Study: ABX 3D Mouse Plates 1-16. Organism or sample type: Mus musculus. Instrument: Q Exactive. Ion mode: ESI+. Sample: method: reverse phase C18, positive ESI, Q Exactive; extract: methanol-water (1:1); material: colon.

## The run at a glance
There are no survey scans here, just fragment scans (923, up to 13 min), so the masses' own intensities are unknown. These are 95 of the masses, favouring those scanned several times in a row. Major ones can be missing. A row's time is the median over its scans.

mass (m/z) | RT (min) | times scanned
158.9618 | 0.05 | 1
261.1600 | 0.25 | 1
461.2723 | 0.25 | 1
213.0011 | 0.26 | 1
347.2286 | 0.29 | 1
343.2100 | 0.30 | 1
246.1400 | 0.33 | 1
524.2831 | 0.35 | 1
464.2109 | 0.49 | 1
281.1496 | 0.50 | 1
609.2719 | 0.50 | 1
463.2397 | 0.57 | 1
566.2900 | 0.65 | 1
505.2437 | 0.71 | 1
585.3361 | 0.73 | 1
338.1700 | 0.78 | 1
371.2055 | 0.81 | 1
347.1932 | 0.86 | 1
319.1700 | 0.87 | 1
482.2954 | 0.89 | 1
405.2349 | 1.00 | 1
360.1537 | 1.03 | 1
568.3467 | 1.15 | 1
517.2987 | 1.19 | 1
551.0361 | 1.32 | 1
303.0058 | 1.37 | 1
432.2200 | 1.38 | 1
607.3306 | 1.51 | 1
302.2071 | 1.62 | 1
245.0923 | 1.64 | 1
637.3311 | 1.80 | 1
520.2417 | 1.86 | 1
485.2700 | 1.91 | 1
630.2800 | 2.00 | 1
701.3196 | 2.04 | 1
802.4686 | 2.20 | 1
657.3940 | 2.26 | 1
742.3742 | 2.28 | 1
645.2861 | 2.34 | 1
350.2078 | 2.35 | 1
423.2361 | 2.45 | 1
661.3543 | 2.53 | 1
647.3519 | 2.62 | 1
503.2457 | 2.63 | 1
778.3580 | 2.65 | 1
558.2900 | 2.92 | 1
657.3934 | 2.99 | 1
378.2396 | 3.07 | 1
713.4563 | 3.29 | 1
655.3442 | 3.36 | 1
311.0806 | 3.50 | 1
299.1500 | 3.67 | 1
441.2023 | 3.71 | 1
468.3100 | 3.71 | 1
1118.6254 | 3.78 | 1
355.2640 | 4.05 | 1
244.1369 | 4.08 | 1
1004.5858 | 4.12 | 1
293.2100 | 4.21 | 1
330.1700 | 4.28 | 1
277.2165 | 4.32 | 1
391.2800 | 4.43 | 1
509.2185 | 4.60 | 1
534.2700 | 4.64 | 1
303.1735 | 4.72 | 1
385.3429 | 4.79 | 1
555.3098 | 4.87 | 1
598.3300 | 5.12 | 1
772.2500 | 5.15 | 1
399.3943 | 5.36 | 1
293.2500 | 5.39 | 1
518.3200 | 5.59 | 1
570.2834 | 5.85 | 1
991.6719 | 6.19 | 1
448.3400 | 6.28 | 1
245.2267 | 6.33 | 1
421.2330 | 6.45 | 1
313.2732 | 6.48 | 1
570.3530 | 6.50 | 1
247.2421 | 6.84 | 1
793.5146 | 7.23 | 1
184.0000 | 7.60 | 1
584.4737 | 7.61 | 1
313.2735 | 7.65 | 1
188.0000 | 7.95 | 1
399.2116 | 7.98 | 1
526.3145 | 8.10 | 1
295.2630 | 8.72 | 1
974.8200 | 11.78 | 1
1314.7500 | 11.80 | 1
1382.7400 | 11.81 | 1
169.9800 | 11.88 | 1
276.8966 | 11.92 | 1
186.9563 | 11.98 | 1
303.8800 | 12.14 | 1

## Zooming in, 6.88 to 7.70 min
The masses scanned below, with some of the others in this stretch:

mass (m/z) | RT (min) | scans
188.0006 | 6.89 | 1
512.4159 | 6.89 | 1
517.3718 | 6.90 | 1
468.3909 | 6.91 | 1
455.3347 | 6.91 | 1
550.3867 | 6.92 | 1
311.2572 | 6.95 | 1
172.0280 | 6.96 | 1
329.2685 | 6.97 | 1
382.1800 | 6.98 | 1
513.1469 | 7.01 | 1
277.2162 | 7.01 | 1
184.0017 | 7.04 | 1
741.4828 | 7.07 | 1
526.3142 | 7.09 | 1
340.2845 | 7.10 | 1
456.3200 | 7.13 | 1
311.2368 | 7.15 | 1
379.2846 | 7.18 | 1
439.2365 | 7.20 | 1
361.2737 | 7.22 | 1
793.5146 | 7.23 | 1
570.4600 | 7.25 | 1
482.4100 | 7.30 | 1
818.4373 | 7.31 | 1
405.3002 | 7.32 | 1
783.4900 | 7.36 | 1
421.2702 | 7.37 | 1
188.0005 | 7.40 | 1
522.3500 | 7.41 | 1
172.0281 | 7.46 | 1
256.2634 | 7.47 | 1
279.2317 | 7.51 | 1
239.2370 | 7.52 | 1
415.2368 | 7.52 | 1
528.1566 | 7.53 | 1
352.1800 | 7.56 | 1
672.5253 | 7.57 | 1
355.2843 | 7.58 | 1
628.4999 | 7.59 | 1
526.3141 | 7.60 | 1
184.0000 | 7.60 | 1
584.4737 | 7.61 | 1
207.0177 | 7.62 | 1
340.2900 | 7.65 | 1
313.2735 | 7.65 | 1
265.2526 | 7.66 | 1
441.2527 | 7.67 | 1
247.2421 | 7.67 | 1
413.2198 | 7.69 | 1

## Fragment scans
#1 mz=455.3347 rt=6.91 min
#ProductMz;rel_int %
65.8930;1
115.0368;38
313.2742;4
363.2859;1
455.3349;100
Ion C24H48NaO6+, likely [M+Na]+ of C24H48O6; structure open. Confidence 0.94.
Assigned peaks:
115.0368 = C3H8NaO3+
313.2742 = C19H37O3+
455.3349 = precursor

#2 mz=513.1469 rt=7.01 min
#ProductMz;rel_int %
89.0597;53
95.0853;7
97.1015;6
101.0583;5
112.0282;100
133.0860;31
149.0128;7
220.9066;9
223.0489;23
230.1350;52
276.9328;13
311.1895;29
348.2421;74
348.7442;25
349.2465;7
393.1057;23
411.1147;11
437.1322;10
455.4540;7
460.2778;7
Fragments with one fitting formula: 133.0860 C6H13O3+, 97.1015 C7H13+, 95.0853 C7H11+, 89.0597 C4H9O2+. Formula: undetermined. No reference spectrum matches.

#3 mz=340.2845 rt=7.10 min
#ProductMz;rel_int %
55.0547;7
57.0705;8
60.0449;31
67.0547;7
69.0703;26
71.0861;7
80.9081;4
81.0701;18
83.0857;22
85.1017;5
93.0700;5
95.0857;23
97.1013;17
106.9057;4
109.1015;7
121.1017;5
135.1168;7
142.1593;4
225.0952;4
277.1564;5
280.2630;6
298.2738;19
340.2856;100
Ion formula C20H38NO3+; adduct and structure open. Confidence 1.00.
Assigned peaks:
55.0547 = C4H7+
57.0705 = C4H9+
60.0449 = C2H6NO+
67.0547 = C5H7+
69.0703 = C5H9+
71.0861 = C5H11+
81.0701 = C6H9+
83.0857 = C6H11+
85.1017 = C6H13+
93.0700 = C7H9+
95.0857 = C7H11+
97.1013 = C7H13+
109.1015 = C8H13+
121.1017 = C9H13+
135.1168 = C10H15+
142.1593 = C9H20N+
280.2630 = C18H34NO+ loss of C2H4O2
298.2738 = C18H36NO2+ loss of C2H2O
340.2856 = precursor

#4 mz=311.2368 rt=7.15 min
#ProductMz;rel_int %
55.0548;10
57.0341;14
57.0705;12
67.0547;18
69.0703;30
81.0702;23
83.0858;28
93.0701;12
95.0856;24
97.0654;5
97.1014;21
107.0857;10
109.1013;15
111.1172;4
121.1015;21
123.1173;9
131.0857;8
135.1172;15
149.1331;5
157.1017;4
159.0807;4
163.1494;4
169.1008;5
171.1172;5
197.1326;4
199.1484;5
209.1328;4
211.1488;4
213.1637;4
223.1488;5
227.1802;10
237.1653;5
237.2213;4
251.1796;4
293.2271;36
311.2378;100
Tentative composition C22H31O+. Confidence 0.75.
Assigned peaks:
55.0548 = C4H7+
57.0341 = C3H5O+
57.0705 = C4H9+
67.0547 = C5H7+
69.0703 = C5H9+
81.0702 = C6H9+
83.0858 = C6H11+
93.0701 = C7H9+
95.0856 = C7H11+
97.0654 = C6H9O+
97.1014 = C7H13+
107.0857 = C8H11+
109.1013 = C8H13+
111.1172 = C8H15+
121.1015 = C9H13+
123.1173 = C9H15+
131.0857 = C10H11+
135.1172 = C10H15+
149.1331 = C11H17+
157.1017 = C12H13+
159.0807 = C11H11O+
163.1494 = C12H19+
169.1008 = C13H13+
171.1172 = C13H15+
197.1326 = C15H17+
199.1484 = C15H19+
209.1328 = C16H17+
211.1488 = C16H19+
213.1637 = C16H21+ loss of C6H10O
223.1488 = C17H19+ loss of C5H12O
227.1802 = C17H23+ loss of C5H8O
251.1796 = C19H23+ loss of C3H8O
293.2271 = C22H29+ loss of H2O
311.2378 = precursor

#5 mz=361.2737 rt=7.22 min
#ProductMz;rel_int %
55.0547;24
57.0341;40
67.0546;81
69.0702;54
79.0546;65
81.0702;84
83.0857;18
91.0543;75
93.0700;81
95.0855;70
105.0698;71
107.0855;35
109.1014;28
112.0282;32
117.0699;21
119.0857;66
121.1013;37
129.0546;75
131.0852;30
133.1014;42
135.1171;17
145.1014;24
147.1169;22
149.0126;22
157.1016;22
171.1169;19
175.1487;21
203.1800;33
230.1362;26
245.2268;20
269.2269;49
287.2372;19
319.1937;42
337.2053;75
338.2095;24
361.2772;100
[M+H]+ of C23H36O3. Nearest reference: *OCC1CO1 with * = one 20:4 acyl chain; the fit is partial.
Assigned peaks:
79.0546 = C6H7+
81.0702 = C6H9+
83.0857 = C6H11+
91.0543 = C7H7+
93.0700 = C7H9+
95.0855 = C7H11+
105.0698 = C8H9+
107.0855 = C8H11+
109.1014 = C8H13+
117.0699 = C9H9+
119.0857 = C9H11+
121.1013 = C9H13+
129.0546 = C6H9O3+
131.0852 = C10H11+
133.1014 = C10H13+
135.1171 = C10H15+
145.1014 = C11H13+
147.1169 = C11H15+
157.1016 = C12H13+
171.1169 = C13H15+
175.1487 = C13H19+
203.1800 = C15H23+
269.2269 = C20H29+ loss of C3H8O3
361.2772 = precursor

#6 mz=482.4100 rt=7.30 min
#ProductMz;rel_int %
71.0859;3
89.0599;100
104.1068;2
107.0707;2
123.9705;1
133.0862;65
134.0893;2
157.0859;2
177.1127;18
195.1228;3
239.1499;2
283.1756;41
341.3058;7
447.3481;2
Fragments with one fitting formula: 133.0862 C6H13O3+, 89.0599 C4H9O2+. Formula: undetermined. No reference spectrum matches.

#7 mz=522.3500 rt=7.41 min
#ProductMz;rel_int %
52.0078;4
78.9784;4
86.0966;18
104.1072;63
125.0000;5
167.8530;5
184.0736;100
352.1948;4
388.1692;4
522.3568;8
Fragments with one fitting formula: 104.1072 C5H14NO+, 86.0966 C5H12N+. Formula: undetermined. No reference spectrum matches.

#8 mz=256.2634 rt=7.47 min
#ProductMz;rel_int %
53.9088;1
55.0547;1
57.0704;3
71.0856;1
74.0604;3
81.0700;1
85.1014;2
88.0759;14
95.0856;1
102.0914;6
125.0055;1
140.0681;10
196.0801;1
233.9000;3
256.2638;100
Palmitamide, CCCCCCCCCCCCCCCC(N)=O or a close isomer (C16H33NO, [M+H]+). Confidence 0.90.
Assigned peaks:
55.0547 = C4H7+
57.0704 = C4H9+
71.0856 = C5H11+
74.0604 = C3H8NO+
81.0700 = C6H9+
85.1014 = C6H13+
88.0759 = C4H10NO+
95.0856 = C7H11+
102.0914 = C5H12NO+
256.2638 = precursor

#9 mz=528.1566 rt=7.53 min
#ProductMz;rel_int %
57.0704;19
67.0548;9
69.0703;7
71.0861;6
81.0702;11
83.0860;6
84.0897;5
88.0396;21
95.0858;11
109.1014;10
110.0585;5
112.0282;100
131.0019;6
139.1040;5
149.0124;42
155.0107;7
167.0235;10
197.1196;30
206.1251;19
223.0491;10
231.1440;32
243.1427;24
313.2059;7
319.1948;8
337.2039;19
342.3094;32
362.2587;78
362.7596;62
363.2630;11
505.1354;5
Fragments with one fitting formula: 109.1014 C8H13+, 95.0858 C7H11+, 88.0396 C3H6NO2+, 83.0860 C6H11+, 81.0702 C6H9+, 71.0861 C5H11+, 69.0703 C5H9+, 67.0548 C5H7+, 57.0704 C4H9+. Formula: undetermined. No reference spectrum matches.

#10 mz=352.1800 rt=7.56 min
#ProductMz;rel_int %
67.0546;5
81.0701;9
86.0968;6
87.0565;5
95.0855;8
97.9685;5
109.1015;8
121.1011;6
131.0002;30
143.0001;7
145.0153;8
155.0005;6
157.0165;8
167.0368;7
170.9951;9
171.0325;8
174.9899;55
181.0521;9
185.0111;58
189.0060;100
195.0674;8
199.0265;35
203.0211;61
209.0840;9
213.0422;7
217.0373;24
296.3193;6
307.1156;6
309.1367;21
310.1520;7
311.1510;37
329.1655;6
Reads as metal adduct ion. Confidence 0.76.

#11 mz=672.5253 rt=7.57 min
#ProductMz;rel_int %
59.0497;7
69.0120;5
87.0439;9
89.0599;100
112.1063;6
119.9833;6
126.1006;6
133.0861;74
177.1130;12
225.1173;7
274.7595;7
Ion C34H74NO11+, likely [M+NH4]+ of C34H70O11; structure open. Confidence 0.89.
Structure candidates for C34H70O11 [M+NH4]+, most likely first:
CCCCCCCCCCCCCCOCCOCCOCCOCCOCCOCCOCCOCCOCCOCCO, p=28%
CCCCCCCCCCCCC(C)OCCOCCOCCOCCOCCOCCOCCOCCOCCOCCO (in silico), p=5%
other, p=67%
Assigned peaks:
59.0497 = C3H7O+
87.0439 = C4H7O2+
89.0599 = C4H9O2+
133.0861 = C6H13O3+
177.1130 = C8H17O4+

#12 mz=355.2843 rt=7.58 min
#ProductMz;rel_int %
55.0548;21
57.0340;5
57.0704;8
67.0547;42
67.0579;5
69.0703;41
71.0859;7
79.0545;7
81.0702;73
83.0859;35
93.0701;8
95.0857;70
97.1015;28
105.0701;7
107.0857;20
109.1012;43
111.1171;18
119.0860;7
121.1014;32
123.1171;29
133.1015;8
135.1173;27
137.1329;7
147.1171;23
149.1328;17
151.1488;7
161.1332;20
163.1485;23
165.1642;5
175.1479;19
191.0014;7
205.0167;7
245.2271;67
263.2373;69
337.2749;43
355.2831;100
Ion C21H39O4+, likely [M+H]+ of C21H38O4; structure open. Confidence 0.96.
Assigned peaks:
55.0548 = C4H7+
57.0340 = C3H5O+
57.0704 = C4H9+
67.0547 = C5H7+
69.0703 = C5H9+
71.0859 = C5H11+
79.0545 = C6H7+
81.0702 = C6H9+
83.0859 = C6H11+
93.0701 = C7H9+
95.0857 = C7H11+
97.1015 = C7H13+
105.0701 = C8H9+
107.0857 = C8H11+
109.1012 = C8H13+
111.1171 = C8H15+
119.0860 = C9H11+
121.1014 = C9H13+
123.1171 = C9H15+
133.1015 = C10H13+
135.1173 = C10H15+
137.1329 = C10H17+
147.1171 = C11H15+
149.1328 = C11H17+
151.1488 = C11H19+
161.1332 = C12H17+
163.1485 = C12H19+
165.1642 = C12H21+
175.1479 = C13H19+
245.2271 = C18H29+
263.2373 = C18H31O+ loss of C3H8O3
337.2749 = C21H37O3+ loss of H2O
355.2831 = precursor

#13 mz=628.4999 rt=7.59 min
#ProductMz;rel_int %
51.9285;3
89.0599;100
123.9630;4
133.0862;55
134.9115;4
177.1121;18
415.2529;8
Tentatively CCCCCCCCCCCCCCOCCOCCOCCOCCOCCOCCOCCOCCOCCO or a related isomer (C32H66O10, [M+NH4]+). Confidence 0.66.
Assigned peaks:
89.0599 = C4H9O2+
133.0862 = C6H13O3+
177.1121 = C8H17O4+
415.2529 = C18H39O10+

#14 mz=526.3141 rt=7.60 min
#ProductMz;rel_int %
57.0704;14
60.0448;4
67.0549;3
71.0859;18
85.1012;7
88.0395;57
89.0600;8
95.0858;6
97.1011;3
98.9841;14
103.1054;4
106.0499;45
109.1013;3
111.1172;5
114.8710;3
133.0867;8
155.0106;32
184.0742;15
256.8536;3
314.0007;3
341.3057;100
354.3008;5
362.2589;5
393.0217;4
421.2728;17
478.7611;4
Tentatively the lipid LPS 18:0 (C24H48NO9P, [M+H]+). Confidence 0.90.
Assigned peaks:
57.0704 = C4H9+
71.0859 = C5H11+
85.1012 = C6H13+
88.0395 = C3H6NO2+
89.0600 = C4H9O2+
95.0858 = C7H11+
98.9841 = H4O4P+
106.0499 = C3H8NO3+
111.1172 = C8H15+
133.0867 = C6H13O3+
155.0106 = C3H8O5P+
184.0742 = C5H15NO4P+
341.3057 = C21H41O3+
354.3008 = C21H40NO3+
421.2728 = C21H42O6P+

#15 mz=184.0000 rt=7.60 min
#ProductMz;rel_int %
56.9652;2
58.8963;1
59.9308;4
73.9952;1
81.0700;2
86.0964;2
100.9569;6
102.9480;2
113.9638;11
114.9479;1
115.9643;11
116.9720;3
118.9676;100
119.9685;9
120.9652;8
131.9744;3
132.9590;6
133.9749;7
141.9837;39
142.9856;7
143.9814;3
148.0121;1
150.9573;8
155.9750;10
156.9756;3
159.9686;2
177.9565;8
Reads as inorganic or metal-containing ion. Confidence 0.80.

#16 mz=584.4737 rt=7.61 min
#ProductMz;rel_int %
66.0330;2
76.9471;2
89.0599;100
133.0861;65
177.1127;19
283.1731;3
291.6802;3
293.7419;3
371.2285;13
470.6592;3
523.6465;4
Tentatively CCCCCCCCCCCCCCOCCOCCOCCOCCOCCOCCOCCOCCO or a related isomer (C30H62O9, [M+NH4]+). Confidence 0.60.
Assigned peaks:
89.0599 = C4H9O2+
133.0861 = C6H13O3+
177.1127 = C8H17O4+
371.2285 = C16H35O9+

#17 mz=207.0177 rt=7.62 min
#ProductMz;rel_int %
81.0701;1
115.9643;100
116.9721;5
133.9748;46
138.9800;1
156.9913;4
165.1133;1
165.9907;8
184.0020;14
Reads as inorganic or metal-containing ion. A better scan would help confirm this. Confidence 0.78.

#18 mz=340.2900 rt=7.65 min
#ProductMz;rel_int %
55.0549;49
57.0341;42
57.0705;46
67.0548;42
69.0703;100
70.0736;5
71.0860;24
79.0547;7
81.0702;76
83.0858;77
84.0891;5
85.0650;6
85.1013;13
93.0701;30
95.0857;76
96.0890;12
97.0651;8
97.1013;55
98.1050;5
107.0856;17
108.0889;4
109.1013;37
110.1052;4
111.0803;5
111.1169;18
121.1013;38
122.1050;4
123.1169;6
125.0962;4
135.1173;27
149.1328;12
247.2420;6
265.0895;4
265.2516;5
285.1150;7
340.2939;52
Fragments with one fitting formula: 135.1173 C10H15+, 123.1169 C9H15+, 121.1013 C9H13+, 111.1169 C8H15+, 109.1013 C8H13+, 107.0856 C8H11+, 97.1013 C7H13+, 97.0651 C6H9O+, 95.0857 C7H11+, 93.0701 C7H9+, 85.1013 C6H13+, 85.0650 C5H9O+, 83.0858 C6H11+, 81.0702 C6H9+, 79.0547 C6H7+, 71.0860 C5H11+, 69.0703 C5H9+, 67.0548 C5H7+, 57.0705 C4H9+, 57.0341 C3H5O+, 55.0549 C4H7+. Formula: undetermined. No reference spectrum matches.

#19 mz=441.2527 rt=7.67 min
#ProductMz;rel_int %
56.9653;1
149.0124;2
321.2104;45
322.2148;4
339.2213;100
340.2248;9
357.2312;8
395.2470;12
Neutral losses: CH2O2 to 395.2470. Candidate ion formulas, none certain: C21H37N4O4S+, score 0.40; C20H43O6P2+, score 0.24. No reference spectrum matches.

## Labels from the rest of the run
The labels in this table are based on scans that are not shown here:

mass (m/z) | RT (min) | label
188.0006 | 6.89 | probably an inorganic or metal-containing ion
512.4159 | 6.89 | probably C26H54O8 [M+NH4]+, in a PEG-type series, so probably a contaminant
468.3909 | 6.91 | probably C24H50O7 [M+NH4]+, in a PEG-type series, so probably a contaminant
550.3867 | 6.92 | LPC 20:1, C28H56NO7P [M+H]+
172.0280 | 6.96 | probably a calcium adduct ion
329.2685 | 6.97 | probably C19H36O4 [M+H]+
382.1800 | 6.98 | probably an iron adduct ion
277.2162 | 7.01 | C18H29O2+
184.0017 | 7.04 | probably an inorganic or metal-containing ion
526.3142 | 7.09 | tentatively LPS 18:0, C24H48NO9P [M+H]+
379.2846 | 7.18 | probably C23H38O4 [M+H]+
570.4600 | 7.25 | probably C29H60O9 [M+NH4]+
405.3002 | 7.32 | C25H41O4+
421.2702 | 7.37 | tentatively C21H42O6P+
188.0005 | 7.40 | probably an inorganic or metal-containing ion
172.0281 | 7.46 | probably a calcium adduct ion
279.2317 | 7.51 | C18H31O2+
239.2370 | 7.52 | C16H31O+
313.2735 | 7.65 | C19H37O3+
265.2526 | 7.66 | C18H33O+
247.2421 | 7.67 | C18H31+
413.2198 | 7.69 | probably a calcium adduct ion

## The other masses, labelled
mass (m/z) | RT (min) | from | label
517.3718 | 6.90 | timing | probably [M+Na]+ of the molecule that gives 512.4159 (C26H54O8), in a PEG-type series, so probably a contaminant
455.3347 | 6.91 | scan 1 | probably C24H48O6 [M+Na]+
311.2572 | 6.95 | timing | probably [M+H-H2O]+ of the molecule that gives 329.2685 (C19H36O4)
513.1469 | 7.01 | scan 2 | unlabelled
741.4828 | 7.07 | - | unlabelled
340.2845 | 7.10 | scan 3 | C20H38NO3+
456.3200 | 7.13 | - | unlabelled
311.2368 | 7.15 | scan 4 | tentatively C22H31O+
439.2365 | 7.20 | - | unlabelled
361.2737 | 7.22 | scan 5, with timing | probably [M+H-H2O]+ of the molecule that gives 379.2846 (C23H38O4)
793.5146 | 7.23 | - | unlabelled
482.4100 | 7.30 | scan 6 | unlabelled
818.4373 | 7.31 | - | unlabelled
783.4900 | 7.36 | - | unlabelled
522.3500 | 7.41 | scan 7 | unlabelled
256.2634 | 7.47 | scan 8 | Palmitamide or an isomer, C16H33NO [M+H]+, usually a lab contaminant
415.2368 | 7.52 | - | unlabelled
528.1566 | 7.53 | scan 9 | unlabelled
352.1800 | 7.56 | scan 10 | probably a metal adduct ion
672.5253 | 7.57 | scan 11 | probably C34H70O11 [M+NH4]+
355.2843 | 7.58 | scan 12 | probably C21H38O4 [M+H]+
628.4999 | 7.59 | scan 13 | tentatively CCCCCCCCCCCCCCOCCOCCOCCOCCOCCOCCOCCOCCOCCO or an isomer, C32H66O10 [M+NH4]+, usually a lab contaminant
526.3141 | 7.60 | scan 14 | tentatively LPS 18:0, C24H48NO9P [M+H]+
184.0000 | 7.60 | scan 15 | probably an inorganic or metal-containing ion
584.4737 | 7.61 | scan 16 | tentatively CCCCCCCCCCCCCCOCCOCCOCCOCCOCCOCCOCCOCCO or an isomer, C30H62O9 [M+NH4]+, usually a lab contaminant
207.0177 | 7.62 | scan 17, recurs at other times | probably an inorganic or metal-containing ion (perhaps background, or a peak's tail)
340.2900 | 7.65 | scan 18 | unlabelled
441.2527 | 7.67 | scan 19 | unlabelled

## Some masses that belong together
- At 6.89 min, 2 masses probably come from one molecule, C26H54O8, in a PEG-type series, so probably a contaminant: 512.4159 [M+NH4]+ and 517.3718 [M+Na]+.
- At 6.97 min, 2 masses probably come from one molecule, C19H36O4: 329.2685 [M+H]+ and 311.2572 [M+H-H2O]+.
- At 7.18 min, 2 masses probably come from one molecule, C23H38O4: 379.2846 [M+H]+ and 361.2737 [M+H-H2O]+.